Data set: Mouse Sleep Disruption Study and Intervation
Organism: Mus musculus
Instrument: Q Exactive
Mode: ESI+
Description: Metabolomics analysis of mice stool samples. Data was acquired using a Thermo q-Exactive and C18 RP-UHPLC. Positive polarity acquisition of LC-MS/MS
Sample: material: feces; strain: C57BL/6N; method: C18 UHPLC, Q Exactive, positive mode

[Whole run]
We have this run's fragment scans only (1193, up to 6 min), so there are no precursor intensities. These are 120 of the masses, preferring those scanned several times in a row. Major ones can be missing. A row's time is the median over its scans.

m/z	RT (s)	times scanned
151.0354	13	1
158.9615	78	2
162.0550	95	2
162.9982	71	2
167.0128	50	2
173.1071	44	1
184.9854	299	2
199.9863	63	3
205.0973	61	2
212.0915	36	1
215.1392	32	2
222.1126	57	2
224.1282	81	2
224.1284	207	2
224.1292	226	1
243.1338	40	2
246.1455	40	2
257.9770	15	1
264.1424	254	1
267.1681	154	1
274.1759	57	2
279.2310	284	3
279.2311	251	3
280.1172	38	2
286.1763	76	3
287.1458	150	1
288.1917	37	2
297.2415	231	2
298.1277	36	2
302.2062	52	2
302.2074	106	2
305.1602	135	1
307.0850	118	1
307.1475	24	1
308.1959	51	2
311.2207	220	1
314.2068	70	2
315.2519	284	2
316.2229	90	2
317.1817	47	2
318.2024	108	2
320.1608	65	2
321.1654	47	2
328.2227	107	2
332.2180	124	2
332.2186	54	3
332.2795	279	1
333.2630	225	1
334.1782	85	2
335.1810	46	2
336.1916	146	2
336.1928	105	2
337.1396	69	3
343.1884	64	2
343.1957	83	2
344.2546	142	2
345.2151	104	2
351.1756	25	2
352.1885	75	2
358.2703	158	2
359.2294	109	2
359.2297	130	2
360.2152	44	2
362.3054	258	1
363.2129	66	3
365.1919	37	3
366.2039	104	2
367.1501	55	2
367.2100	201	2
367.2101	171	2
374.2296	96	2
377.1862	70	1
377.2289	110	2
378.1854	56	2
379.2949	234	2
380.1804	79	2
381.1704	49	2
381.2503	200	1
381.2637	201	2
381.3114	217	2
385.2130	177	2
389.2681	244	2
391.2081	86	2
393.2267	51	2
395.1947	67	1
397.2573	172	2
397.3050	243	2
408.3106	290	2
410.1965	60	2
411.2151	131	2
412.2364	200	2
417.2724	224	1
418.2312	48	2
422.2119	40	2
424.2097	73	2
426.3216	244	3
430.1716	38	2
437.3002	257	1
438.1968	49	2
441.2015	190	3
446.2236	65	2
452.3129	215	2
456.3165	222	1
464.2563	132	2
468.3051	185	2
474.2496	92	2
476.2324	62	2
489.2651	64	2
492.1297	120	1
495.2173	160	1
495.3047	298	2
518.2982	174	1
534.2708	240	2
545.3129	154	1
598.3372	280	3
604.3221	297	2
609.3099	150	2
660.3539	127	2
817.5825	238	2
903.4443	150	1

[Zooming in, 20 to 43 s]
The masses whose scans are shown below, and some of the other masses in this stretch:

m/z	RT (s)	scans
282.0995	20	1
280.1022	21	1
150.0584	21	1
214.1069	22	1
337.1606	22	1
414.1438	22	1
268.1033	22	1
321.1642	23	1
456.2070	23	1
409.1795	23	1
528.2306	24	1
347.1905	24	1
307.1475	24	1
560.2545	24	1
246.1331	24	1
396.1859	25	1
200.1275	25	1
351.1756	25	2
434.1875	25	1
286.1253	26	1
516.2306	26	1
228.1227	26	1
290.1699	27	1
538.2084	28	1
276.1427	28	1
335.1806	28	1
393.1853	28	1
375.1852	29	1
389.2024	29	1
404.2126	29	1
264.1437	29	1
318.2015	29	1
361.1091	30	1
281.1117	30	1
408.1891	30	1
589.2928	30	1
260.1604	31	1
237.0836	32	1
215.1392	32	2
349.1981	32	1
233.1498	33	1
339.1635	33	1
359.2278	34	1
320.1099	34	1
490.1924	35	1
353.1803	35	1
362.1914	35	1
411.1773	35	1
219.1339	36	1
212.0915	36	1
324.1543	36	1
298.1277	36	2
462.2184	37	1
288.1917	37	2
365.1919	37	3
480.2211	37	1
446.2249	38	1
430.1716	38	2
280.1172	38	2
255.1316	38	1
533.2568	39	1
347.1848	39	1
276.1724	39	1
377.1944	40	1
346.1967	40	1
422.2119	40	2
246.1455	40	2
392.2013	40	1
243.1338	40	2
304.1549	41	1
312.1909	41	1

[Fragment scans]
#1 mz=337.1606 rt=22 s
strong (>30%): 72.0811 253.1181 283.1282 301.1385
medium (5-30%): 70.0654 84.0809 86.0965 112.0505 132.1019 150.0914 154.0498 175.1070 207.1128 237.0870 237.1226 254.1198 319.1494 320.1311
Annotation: Tentative composition C13H25N2O8+. Another ion of the same compound would help confirm this. Estimated probability 0.60.
Peak formulas, by exact mass:
  70.0654 C4H8N+
  72.0811 C4H10N+
  84.0809 C5H10N+
  86.0965 C5H12N+
  132.1019 C6H14NO2+
  150.0914 C9H12NO+
  154.0498 C7H8NO3+
  175.1070 C7H15N2O3+
  207.1128 C11H15N2O2+
  237.0870 C11H13N2O4+
  237.1226 C12H17N2O3+
  253.1181 C12H17N2O4+
  283.1282 C13H19N2O5+ (loss of 3 H2O)
  301.1385 C13H21N2O6+ (loss of 2 H2O)
  319.1494 C13H23N2O7+ (loss of H2O)

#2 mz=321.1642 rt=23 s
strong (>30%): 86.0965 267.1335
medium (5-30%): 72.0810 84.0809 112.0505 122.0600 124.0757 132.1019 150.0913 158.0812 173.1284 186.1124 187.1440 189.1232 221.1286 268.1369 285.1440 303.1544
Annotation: C13H25N2O7+; most likely C13H24N2O7 as [M+H]+. No structure assigned. A better scan would help confirm this. Estimated probability 0.84.
Peak formulas, by exact mass:
  72.0810 C4H10N+
  84.0809 C5H10N+
  86.0965 C5H12N+
  122.0600 C7H8NO+
  124.0757 C7H10NO+
  132.1019 C6H14NO2+
  150.0913 C9H12NO+
  158.0812 C7H12NO3+
  173.1284 C8H17N2O2+
  186.1124 C9H16NO3+
  187.1440 C9H19N2O2+
  189.1232 C8H17N2O3+
  221.1286 C12H17N2O2+
  267.1335 C13H19N2O4+ (loss of 3 H2O)
  285.1440 C13H21N2O5+ (loss of 2 H2O)
  303.1544 C13H23N2O6+ (loss of H2O)

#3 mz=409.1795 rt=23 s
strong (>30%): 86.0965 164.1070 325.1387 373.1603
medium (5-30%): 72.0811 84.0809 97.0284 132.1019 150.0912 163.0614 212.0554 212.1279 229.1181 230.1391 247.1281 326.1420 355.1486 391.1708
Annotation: Neutral losses: H2O to 391.1708, 2 H2O to 373.1603, 3 H2O to 355.1486, C6H10O5 to 247.1281. Fragments with one fitting formula: 86.0965 C5H12N+, 84.0809 C5H10N+, 72.0811 C4H10N+. Possible markers: 86.0965 (leucine or isoleucine immonium). Tentative formulas, best first: C20H29N2O5S+ 0.32. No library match.

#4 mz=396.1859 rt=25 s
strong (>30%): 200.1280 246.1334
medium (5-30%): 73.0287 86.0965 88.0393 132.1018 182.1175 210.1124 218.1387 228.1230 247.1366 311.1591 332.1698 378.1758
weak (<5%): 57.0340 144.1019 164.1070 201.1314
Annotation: C16H30NO10+; most likely C16H29NO10 as [M+H]+. No structure assigned. Estimated probability 0.80.
Peak formulas, by exact mass:
  57.0340 C3H5O+
  73.0287 C3H5O2+
  86.0965 C5H12N+
  88.0393 C3H6NO2+
  132.1018 C6H14NO2+
  144.1019 C7H14NO2+
  164.1070 C10H14NO+
  182.1175 C10H16NO2+
  200.1280 C10H18NO3+
  210.1124 C11H16NO3+
  218.1387 C10H20NO4+
  228.1230 C11H18NO4+
  246.1334 C11H20NO5+
  332.1698 C15H26NO7+ (loss of CH2O2 + H2O)
  378.1758 C16H28NO9+ (loss of H2O)

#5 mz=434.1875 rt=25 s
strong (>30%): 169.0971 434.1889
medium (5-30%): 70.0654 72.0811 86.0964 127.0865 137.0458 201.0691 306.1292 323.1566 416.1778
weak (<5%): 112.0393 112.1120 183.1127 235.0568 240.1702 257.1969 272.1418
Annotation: C17H32N5O4S2+; most likely C17H31N5O4S2 as [M+H]+. No structure assigned. Estimated probability 0.86. Class: Carboxylic acids and derivatives.
Peak formulas, by exact mass:
  70.0654 C4H8N+
  72.0811 C4H10N+
  86.0964 C5H12N+
  112.0393 C5H6NO2+
  112.1120 C7H14N+
  127.0865 C6H11N2O+
  169.0971 C8H13N2O2+
  183.1127 C9H15N2O2+
  240.1702 C12H22N3O2+
  257.1969 C12H25N4O2+
  272.1418 C12H22N3O2S+
  323.1566 C12H27N4O2S2+
  416.1778 C17H30N5O3S2+ (loss of H2O)
  434.1889 precursor

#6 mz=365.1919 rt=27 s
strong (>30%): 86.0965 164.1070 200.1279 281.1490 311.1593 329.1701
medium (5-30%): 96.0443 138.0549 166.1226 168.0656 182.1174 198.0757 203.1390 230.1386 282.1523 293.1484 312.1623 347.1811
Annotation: C15H29N2O8+; most likely C15H28N2O8 as [M+H]+. No structure assigned. Estimated probability 0.72.
Peak formulas, by exact mass:
  86.0965 C5H12N+
  96.0443 C5H6NO+
  138.0549 C7H8NO2+
  164.1070 C10H14NO+
  166.1226 C10H16NO+
  168.0656 C8H10NO3+
  182.1174 C10H16NO2+
  198.0757 C9H12NO4+
  200.1279 C10H18NO3+
  203.1390 C9H19N2O3+
  230.1386 C11H20NO4+
  281.1490 C14H21N2O4+
  293.1484 C15H21N2O4+
  311.1593 C15H23N2O5+ (loss of 3 H2O)
  329.1701 C15H25N2O6+ (loss of 2 H2O)
  347.1811 C15H27N2O7+ (loss of H2O)

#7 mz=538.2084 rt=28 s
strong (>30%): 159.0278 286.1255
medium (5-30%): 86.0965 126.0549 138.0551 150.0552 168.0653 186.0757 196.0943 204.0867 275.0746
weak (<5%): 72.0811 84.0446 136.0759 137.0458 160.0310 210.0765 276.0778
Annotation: Fragments with one fitting formula: 86.0965 C5H12N+. Tentative formulas, best first: C24H37NNaO9S+ 0.21; C29H32NO9+ 0.11. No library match.

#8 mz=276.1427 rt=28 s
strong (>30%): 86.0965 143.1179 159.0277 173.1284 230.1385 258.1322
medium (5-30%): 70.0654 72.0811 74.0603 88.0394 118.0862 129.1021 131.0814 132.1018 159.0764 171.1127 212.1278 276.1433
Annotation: Tentative composition C12H22NO6+. A better scan would help confirm this. Estimated probability 0.80.
Peak formulas, by exact mass:
  70.0654 C4H8N+
  72.0811 C4H10N+
  74.0603 C3H8NO+
  86.0965 C5H12N+
  88.0394 C3H6NO2+
  118.0862 C5H12NO2+
  132.1018 C6H14NO2+
  159.0277 C6H7O5+
  212.1278 C11H18NO3+ (loss of CH2O2 + H2O)
  230.1385 C11H20NO4+ (loss of CH2O2)
  258.1322 C12H20NO5+ (loss of H2O)
  276.1433 precursor

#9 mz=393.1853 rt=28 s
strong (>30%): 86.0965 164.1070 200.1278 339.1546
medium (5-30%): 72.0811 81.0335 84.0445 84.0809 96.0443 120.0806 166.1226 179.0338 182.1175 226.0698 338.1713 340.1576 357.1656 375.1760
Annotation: C16H29N2O9+; most likely C16H28N2O9 as [M+H]+. No structure assigned. Estimated probability 0.75.
Peak formulas, by exact mass:
  72.0811 C4H10N+
  81.0335 C5H5O+
  84.0445 C4H6NO+
  84.0809 C5H10N+
  86.0965 C5H12N+
  96.0443 C5H6NO+
  120.0806 C8H10N+
  164.1070 C10H14NO+
  166.1226 C10H16NO+
  179.0338 C9H7O4+
  182.1175 C10H16NO2+
  200.1278 C10H18NO3+
  339.1546 C16H23N2O6+ (loss of 3 H2O)
  357.1656 C16H25N2O7+ (loss of 2 H2O)
  375.1760 C16H27N2O8+ (loss of H2O)

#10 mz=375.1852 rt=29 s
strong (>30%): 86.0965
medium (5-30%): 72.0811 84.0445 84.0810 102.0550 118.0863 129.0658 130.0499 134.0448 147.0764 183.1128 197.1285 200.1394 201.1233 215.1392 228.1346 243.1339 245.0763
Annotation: Tentatively Leu-Asp-Gln, CC(C)CC(N)C(=O)NC(CC(=O)O)C(=O)NC(CCC(N)=O)C(=O)O or a related isomer (C15H26N4O7, [M+H]+). Estimated probability 0.52.
Peak formulas, by exact mass:
  72.0811 C4H10N+
  84.0445 C4H6NO+
  84.0810 C5H10N+
  86.0965 C5H12N+
  102.0550 C4H8NO2+
  118.0863 C5H12NO2+
  129.0658 C5H9N2O2+
  130.0499 C5H8NO3+
  134.0448 C4H8NO4+
  147.0764 C5H11N2O3+
  183.1128 C9H15N2O2+
  197.1285 C10H17N2O2+
  200.1394 C9H18N3O2+
  201.1233 C9H17N2O3+
  215.1392 C10H19N2O3+
  228.1346 C10H18N3O3+
  243.1339 C11H19N2O4+
  245.0763 C9H13N2O6+

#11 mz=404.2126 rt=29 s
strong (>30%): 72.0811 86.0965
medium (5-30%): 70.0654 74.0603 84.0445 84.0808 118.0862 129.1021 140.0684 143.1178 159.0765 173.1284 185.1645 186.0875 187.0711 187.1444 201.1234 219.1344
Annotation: Fragments with one fitting formula: 118.0862 C5H12NO2+, 86.0965 C5H12N+, 84.0808 C5H10N+, 84.0445 C4H6NO+, 74.0603 C3H8NO+, 72.0811 C4H10N+, 70.0654 C4H8N+. Possible markers: 86.0965 (leucine or isoleucine immonium), 84.0445 (glutamate or glutamine fragment), 70.0654 (proline immonium). Formula: undetermined. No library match.

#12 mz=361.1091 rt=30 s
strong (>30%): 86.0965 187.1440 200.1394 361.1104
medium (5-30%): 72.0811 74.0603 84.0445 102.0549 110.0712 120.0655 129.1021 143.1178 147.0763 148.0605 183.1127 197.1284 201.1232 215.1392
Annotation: Fragments with one fitting formula: 120.0655 C4H10NO3+, 102.0549 C4H8NO2+, 86.0965 C5H12N+, 84.0445 C4H6NO+, 74.0603 C3H8NO+, 72.0811 C4H10N+. Possible markers: 86.0965 (leucine or isoleucine immonium). Formula: undetermined. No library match.

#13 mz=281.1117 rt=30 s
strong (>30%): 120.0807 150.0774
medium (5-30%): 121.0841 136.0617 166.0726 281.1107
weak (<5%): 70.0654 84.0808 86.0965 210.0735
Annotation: Tentatively H-phe-asp-oh, NC(Cc1ccccc1)C(=O)NC(CC(=O)O)C(=O)O or a related isomer (C13H16N2O5, [M+H]+). Estimated probability 0.70. Class: Carboxylic acids and derivatives.
Peak formulas, by exact mass:
  70.0654 C4H8N+
  84.0808 C5H10N+
  86.0965 C5H12N+
  120.0807 C8H10N+
  281.1107 precursor

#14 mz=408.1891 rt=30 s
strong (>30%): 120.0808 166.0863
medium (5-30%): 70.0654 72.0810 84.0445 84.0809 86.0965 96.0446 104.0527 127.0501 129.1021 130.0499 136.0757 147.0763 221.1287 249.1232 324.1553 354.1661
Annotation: Fragments with one fitting formula: 130.0499 C5H8NO3+, 120.0808 C8H10N+, 86.0965 C5H12N+, 84.0809 C5H10N+, 84.0445 C4H6NO+, 72.0810 C4H10N+, 70.0654 C4H8N+. Possible markers: 120.0808 (phenylalanine immonium), 86.0965 (leucine or isoleucine immonium), 84.0809 (lysine or pipecolate immonium). Formula: undetermined. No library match.

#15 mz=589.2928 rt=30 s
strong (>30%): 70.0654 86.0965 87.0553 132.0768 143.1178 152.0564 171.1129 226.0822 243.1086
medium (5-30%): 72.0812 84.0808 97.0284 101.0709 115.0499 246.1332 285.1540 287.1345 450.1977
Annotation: Fragments with one fitting formula: 115.0499 C4H7N2O2+, 101.0709 C4H9N2O+, 87.0553 C3H7N2O+, 86.0965 C5H12N+, 84.0808 C5H10N+, 72.0812 C4H10N+, 70.0654 C4H8N+. Possible markers: 84.0808 (lysine or pipecolate immonium), 70.0654 (proline immonium). Formula: undetermined. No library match.

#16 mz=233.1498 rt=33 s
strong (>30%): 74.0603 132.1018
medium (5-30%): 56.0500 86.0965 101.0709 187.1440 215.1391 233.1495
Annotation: C10H21N2O4+; most likely C10H20N2O4 as [M+H]+. No structure assigned. Estimated probability 0.99. Class: Carboxylic acids and derivatives.
Peak formulas, by exact mass:
  56.0500 C3H6N+
  74.0603 C3H8NO+
  86.0965 C5H12N+
  101.0709 C4H9N2O+
  132.1018 C6H14NO2+
  187.1440 C9H19N2O2+ (loss of CH2O2)
  215.1391 C10H19N2O3+ (loss of H2O)
  233.1495 precursor

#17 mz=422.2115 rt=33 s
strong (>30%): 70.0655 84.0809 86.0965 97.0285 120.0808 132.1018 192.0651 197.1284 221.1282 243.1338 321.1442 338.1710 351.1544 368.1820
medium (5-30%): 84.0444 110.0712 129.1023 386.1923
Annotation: Neutral losses: 2 H2O to 386.1923, 3 H2O to 368.1820. Fragments with one fitting formula: 120.0808 C8H10N+, 86.0965 C5H12N+, 84.0809 C5H10N+, 84.0444 C4H6NO+, 70.0655 C4H8N+. Possible markers: 120.0808 (phenylalanine immonium), 86.0965 (leucine or isoleucine immonium), 84.0809 (lysine or pipecolate immonium). Tentative formulas, best first: C21H32N3O4S+ 0.18; C17H32N3O9+ 0.09. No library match.

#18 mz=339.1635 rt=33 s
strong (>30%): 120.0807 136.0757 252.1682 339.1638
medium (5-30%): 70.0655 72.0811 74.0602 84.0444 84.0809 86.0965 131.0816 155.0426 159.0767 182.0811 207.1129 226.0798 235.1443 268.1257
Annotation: Fragments with one fitting formula: 120.0807 C8H10N+, 86.0965 C5H12N+, 84.0809 C5H10N+, 84.0444 C4H6NO+, 74.0602 C3H8NO+, 72.0811 C4H10N+, 70.0655 C4H8N+. Possible markers: 120.0807 (phenylalanine immonium), 86.0965 (leucine or isoleucine immonium), 84.0809 (lysine or pipecolate immonium). Formula: undetermined. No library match.

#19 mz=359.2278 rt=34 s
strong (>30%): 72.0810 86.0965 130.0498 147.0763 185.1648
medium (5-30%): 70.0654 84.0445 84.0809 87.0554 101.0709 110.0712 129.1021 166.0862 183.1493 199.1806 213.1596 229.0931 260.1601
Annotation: C16H31N4O5+; most likely C16H30N4O5 as [M+H]+. No structure assigned. Estimated probability 0.95. Class: Polypeptides.
Candidates for C16H30N4O5 [M+H]+, with the chance of each:
  Val-Leu-Gln, CC(C)CC(NC(=O)C(N)C(C)C)C(=O)NC(CCC(N)=O)C(=O)O 0.21
  Val-Ile-Gln, CCC(C)C(NC(=O)C(N)C(C)C)C(=O)NC(CCC(N)=O)C(=O)O 0.12
  something else 0.67
Peak formulas, by exact mass:
  70.0654 C4H8N+
  72.0810 C4H10N+
  84.0445 C4H6NO+
  84.0809 C5H10N+
  86.0965 C5H12N+
  87.0554 C3H7N2O+
  101.0709 C4H9N2O+
  110.0712 C5H8N3+
  129.1021 C6H13N2O+
  130.0498 C5H8NO3+
  147.0763 C5H11N2O3+
  166.0862 C9H12NO2+
  183.1493 C10H19N2O+
  185.1648 C10H21N2O+
  199.1806 C11H23N2O+
  213.1596 C11H21N2O2+
  229.0931 C8H13N4O4+
  260.1601 C11H22N3O4+ (loss of C5H9NO)

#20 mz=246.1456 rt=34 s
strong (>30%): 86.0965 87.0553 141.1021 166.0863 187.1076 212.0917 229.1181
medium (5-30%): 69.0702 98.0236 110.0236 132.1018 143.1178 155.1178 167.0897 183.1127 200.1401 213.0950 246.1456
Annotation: Tentatively Asn-Leu, CC(C)CC(NC(=O)C(N)CC(N)=O)C(=O)O or a related isomer (C10H19N3O4, [M+H]+). Estimated probability 0.52. Class: Carboxylic acids and derivatives.
Candidates for C10H19N3O4 [M+H]+, with the chance of each:
  Asn-Leu, CC(C)CC(NC(=O)C(N)CC(N)=O)C(=O)O 0.40
  Asparaginyl-Isoleucine, CCC(C)C(NC(=O)C(N)CC(N)=O)C(=O)O 0.05
  something else 0.55
Peak formulas, by exact mass:
  69.0702 C5H9+
  86.0965 C5H12N+
  87.0553 C3H7N2O+
  98.0236 C4H4NO2+
  110.0236 C5H4NO2+
  132.1018 C6H14NO2+
  141.1021 C7H13N2O+
  143.1178 C7H15N2O+
  155.1178 C8H15N2O+ (loss of C2H5NO3)
  166.0863 C9H12NO2+
  183.1127 C9H15N2O2+ (loss of CH5NO2)
  187.1076 C8H15N2O3+ (loss of C2H5NO)
  200.1401 C9H18N3O2+ (loss of CH2O2)
  229.1181 C10H17N2O4+ (loss of NH3)
  246.1456 precursor

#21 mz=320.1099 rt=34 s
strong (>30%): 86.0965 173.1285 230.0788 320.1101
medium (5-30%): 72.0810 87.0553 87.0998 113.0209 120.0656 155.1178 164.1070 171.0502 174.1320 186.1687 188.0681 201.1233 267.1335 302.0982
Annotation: C14H19NNaO6+; most likely C14H19NO6 as [M+Na]+. No structure assigned. Estimated probability 0.95. Class: Carboxylic acids and derivatives.
Candidates for C14H19NO6 [M+Na]+, with the chance of each:
  O=C(O)C(Cc1ccccc1)NCC(=O)C(O)C(O)CO 0.15
  O=CC(NC(Cc1ccccc1)C(=O)O)C(O)C(O)CO (in silico) 0.05
  something else 0.80
Peak formulas, by exact mass:
  72.0810 C4H10N+
  86.0965 C5H12N+
  113.0209 C3H6NaO3+
  120.0656 C4H10NO3+
  164.1070 C10H14NO+
  188.0681 C9H11NNaO2+
  230.0788 C11H13NNaO3+ (loss of C3H6O3)
  302.0982 C14H17NNaO5+ (loss of H2O)
  320.1101 precursor

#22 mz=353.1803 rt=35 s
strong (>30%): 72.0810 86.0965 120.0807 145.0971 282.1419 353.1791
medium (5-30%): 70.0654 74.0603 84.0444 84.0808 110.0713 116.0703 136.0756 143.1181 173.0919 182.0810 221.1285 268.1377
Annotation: Fragments with one fitting formula: 120.0807 C8H10N+, 116.0703 C5H10NO2+, 86.0965 C5H12N+, 84.0808 C5H10N+, 84.0444 C4H6NO+, 74.0603 C3H8NO+, 72.0810 C4H10N+, 70.0654 C4H8N+. Possible markers: 120.0807 (phenylalanine immonium), 86.0965 (leucine or isoleucine immonium), 84.0808 (lysine or pipecolate immonium). Formula: undetermined. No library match.

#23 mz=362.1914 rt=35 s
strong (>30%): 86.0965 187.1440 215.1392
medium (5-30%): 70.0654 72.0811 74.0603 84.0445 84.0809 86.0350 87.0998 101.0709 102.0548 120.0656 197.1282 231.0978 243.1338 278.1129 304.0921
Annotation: C15H28N3O7+; most likely C15H27N3O7 as [M+H]+. No structure assigned. Estimated probability 0.99. Class: Polypeptides.
Candidates for C15H27N3O7 [M+H]+, with the chance of each:
  Leu-Glu-Thr, CC(C)CC(N)C(=O)NC(CCC(=O)O)C(=O)NC(C(=O)O)C(C)O 0.09
  Ile-Glu-Thr, CCC(C)C(N)C(=O)NC(CCC(=O)O)C(=O)NC(C(=O)O)C(C)O 0.05
  Leu-Thr-Glu, CC(C)CC(N)C(=O)NC(C(=O)NC(CCC(=O)O)C(=O)O)C(C)O 0.04
  something else 0.82
Peak formulas, by exact mass:
  70.0654 C4H8N+
  72.0811 C4H10N+
  74.0603 C3H8NO+
  84.0445 C4H6NO+
  84.0809 C5H10N+
  86.0965 C5H12N+
  101.0709 C4H9N2O+
  102.0548 C4H8NO2+
  120.0656 C4H10NO3+
  187.1440 C9H19N2O2+
  197.1282 C10H17N2O2+
  215.1392 C10H19N2O3+
  231.0978 C9H15N2O5+
  243.1338 C11H19N2O4+
  278.1129 C13H16N3O4+

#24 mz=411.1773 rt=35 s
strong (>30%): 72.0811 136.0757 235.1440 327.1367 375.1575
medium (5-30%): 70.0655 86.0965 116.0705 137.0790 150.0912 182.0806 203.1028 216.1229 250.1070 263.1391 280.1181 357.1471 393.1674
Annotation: Tentative composition C19H27N2O8+. A better scan would help confirm this. Estimated probability 0.68.
Candidates for C19H26N2O8 [M+H]+, with the chance of each:
  O=C(O)C1CCCN1C(=O)C(Cc1ccc(O)cc1)NCC1(O)OCC(O)C1O (in silico) 0.11
  something else 0.89
Peak formulas, by exact mass:
  70.0655 C4H8N+
  72.0811 C4H10N+
  86.0965 C5H12N+
  116.0705 C5H10NO2+
  136.0757 C8H10NO+
  150.0912 C9H12NO+
  182.0806 C9H12NO3+
  203.1028 C8H15N2O4+
  216.1229 C10H18NO4+
  235.1440 C13H19N2O2+
  250.1070 C13H16NO4+
  263.1391 C14H19N2O3+
  280.1181 C14H18NO5+
  375.1575 C19H23N2O6+ (loss of 2 H2O)
  393.1674 C19H25N2O7+ (loss of H2O)

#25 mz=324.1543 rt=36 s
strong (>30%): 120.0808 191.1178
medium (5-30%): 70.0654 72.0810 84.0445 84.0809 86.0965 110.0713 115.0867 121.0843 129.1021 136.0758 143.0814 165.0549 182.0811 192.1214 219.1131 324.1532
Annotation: Tentatively Phe-Ala-Ser, CC(NC(=O)C(N)Cc1ccccc1)C(=O)NC(CO)C(=O)O or a related isomer (C15H21N3O5, [M+H]+). Estimated probability 0.67.
Peak formulas, by exact mass:
  70.0654 C4H8N+
  72.0810 C4H10N+
  84.0445 C4H6NO+
  84.0809 C5H10N+
  86.0965 C5H12N+
  110.0713 C5H8N3+
  115.0867 C5H11N2O+
  120.0808 C8H10N+
  129.1021 C6H13N2O+
  136.0758 C8H10NO+
  143.0814 C6H11N2O2+
  165.0549 C9H9O3+
  182.0811 C9H12NO3+
  191.1178 C11H15N2O+
  219.1131 C12H15N2O2+
  324.1532 precursor

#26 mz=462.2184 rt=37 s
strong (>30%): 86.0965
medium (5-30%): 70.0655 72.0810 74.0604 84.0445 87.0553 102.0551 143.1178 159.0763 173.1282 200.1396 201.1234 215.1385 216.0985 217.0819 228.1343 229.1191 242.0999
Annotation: Tentative composition C18H32N5O9+. A better scan would help confirm this. Estimated probability 0.69.
Peak formulas, by exact mass:
  70.0655 C4H8N+
  72.0810 C4H10N+
  74.0604 C3H8NO+
  84.0445 C4H6NO+
  86.0965 C5H12N+
  87.0553 C3H7N2O+
  102.0551 C4H8NO2+
  143.1178 C7H15N2O+
  159.0763 C6H11N2O3+
  173.1282 C8H17N2O2+
  200.1396 C9H18N3O2+
  201.1234 C9H17N2O3+
  215.1385 C10H19N2O3+
  216.0985 C8H14N3O4+
  217.0819 C8H13N2O5+
  228.1343 C10H18N3O3+
  229.1191 C10H17N2O4+

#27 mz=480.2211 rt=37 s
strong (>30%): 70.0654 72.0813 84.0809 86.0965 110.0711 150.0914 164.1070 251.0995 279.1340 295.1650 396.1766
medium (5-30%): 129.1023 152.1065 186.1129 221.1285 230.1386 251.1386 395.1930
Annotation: Fragments with one fitting formula: 86.0965 C5H12N+, 84.0809 C5H10N+, 72.0813 C4H10N+, 70.0654 C4H8N+. Possible markers: 86.0965 (leucine or isoleucine immonium), 84.0809 (lysine or pipecolate immonium), 70.0654 (proline immonium). Formula: undetermined. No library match.

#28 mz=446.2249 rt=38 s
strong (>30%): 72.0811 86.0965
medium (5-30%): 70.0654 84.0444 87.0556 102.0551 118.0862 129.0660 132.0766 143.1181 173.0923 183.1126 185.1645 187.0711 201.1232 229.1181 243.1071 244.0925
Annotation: Fragments with one fitting formula: 118.0862 C5H12NO2+, 102.0551 C4H8NO2+, 87.0556 C3H7N2O+, 86.0965 C5H12N+, 84.0444 C4H6NO+, 72.0811 C4H10N+, 70.0654 C4H8N+. Possible markers: 86.0965 (leucine or isoleucine immonium), 84.0444 (glutamate or glutamine fragment), 70.0654 (proline immonium). Formula: undetermined. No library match.

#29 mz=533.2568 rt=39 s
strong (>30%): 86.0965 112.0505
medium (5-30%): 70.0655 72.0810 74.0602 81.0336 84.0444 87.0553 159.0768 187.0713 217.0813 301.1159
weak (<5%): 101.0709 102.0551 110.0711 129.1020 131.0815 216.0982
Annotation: Fragments with one fitting formula: 87.0553 C3H7N2O+, 86.0965 C5H12N+, 84.0444 C4H6NO+, 74.0602 C3H8NO+, 72.0810 C4H10N+, 70.0655 C4H8N+. Possible markers: 86.0965 (leucine or isoleucine immonium). Formula: undetermined. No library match.

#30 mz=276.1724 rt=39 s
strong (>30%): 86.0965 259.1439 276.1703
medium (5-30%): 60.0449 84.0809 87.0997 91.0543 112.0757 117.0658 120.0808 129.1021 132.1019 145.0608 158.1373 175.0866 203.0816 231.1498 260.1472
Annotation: Tentative composition C15H22N3O2+. Estimated probability 0.79.
Peak formulas, by exact mass:
  60.0449 C2H6NO+
  84.0809 C5H10N+
  86.0965 C5H12N+
  91.0543 C7H7+
  112.0757 C6H10NO+
  117.0658 C4H9N2O2+
  120.0808 C8H10N+
  129.1021 C6H13N2O+
  132.1019 C6H14NO2+
  175.0866 C10H11N2O+
  203.0816 C11H11N2O2+ (loss of C4H11N)
  231.1498 C14H19N2O+ (loss of CH3NO)
  259.1439 C15H19N2O2+ (loss of NH3)
  276.1703 precursor

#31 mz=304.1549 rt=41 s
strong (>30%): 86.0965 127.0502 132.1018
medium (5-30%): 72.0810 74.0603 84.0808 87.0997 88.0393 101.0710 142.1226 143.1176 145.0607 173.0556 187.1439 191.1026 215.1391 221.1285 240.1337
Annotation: Fragments with one fitting formula: 101.0710 C4H9N2O+, 88.0393 C3H6NO2+, 86.0965 C5H12N+, 84.0808 C5H10N+, 74.0603 C3H8NO+, 72.0810 C4H10N+. Possible markers: 86.0965 (leucine or isoleucine immonium). Formula: undetermined. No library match.

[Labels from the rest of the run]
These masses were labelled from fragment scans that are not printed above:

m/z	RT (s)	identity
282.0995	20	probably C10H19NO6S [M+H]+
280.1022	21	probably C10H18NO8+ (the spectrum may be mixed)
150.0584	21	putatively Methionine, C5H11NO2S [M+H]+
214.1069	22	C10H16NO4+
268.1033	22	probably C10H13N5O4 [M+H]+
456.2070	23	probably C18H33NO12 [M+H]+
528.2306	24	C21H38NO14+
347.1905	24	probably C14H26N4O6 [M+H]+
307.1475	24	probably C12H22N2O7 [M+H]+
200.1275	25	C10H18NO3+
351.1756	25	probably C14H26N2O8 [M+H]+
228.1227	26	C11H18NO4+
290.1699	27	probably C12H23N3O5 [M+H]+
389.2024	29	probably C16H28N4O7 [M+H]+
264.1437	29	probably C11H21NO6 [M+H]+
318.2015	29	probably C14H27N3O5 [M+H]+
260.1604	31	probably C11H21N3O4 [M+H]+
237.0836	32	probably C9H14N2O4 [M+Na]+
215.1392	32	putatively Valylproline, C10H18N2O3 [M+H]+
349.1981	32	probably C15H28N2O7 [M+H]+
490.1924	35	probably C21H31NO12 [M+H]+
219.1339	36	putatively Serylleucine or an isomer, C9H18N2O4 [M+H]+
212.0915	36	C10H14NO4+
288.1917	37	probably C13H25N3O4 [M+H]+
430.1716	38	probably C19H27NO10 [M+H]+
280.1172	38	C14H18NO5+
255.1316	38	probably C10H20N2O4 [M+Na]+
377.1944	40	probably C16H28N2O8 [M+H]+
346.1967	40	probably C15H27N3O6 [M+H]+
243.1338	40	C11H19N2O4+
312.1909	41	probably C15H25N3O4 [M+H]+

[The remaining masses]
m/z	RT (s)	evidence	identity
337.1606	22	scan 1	tentatively C13H25N2O8+
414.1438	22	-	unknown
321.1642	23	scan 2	probably C13H24N2O7 [M+H]+
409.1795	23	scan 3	unknown
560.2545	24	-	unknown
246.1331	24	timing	probably [M+H-H2O]+ of the molecule that gives 264.1437 (C11H21NO6)
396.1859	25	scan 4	probably C16H29NO10 [M+H]+
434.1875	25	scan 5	probably C17H31N5O4S2 [M+H]+
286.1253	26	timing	probably [M+Na]+ of the molecule that gives 264.1437 (C11H21NO6)
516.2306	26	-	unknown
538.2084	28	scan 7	unknown
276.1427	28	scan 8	tentatively C12H22NO6+
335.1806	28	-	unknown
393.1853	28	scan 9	probably C16H28N2O9 [M+H]+
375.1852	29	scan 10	tentatively Leu-Asp-Gln or an isomer, C15H26N4O7 [M+H]+
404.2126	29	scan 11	unknown
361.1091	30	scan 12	unknown
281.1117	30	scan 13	tentatively H-phe-asp-oh or an isomer, C13H16N2O5 [M+H]+
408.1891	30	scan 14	unknown
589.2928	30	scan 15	unknown
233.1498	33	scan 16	probably C10H20N2O4 [M+H]+
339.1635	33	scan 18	unknown
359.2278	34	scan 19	probably C16H30N4O5 [M+H]+
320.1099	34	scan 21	probably C14H19NO6 [M+Na]+
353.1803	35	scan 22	unknown
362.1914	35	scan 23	probably C15H27N3O7 [M+H]+
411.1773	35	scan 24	tentatively C19H27N2O8+
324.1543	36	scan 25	tentatively Phe-Ala-Ser or an isomer, C15H21N3O5 [M+H]+
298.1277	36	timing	probably [M+H]+ of the molecule that gives 320.1099 (C14H19NO6)
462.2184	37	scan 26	tentatively C18H32N5O9+
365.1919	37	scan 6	probably C15H28N2O8 [M+H]+
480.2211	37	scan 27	unknown
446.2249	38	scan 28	unknown
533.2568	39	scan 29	unknown
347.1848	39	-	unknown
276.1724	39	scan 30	tentatively C15H22N3O2+
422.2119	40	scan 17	unknown
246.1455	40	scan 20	tentatively Asn-Leu or an isomer, C10H19N3O4 [M+H]+
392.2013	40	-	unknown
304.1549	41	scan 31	unknown

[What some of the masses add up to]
- At 29 s, 3 masses probably come from one molecule, C11H21NO6: 264.1437 [M+H]+, 286.1253 [M+Na]+ and 246.1331 [M+H-H2O]+.
- At 34 s, 2 masses probably come from one molecule, C14H19NO6: 320.1099 [M+Na]+ and 298.1277 [M+H]+.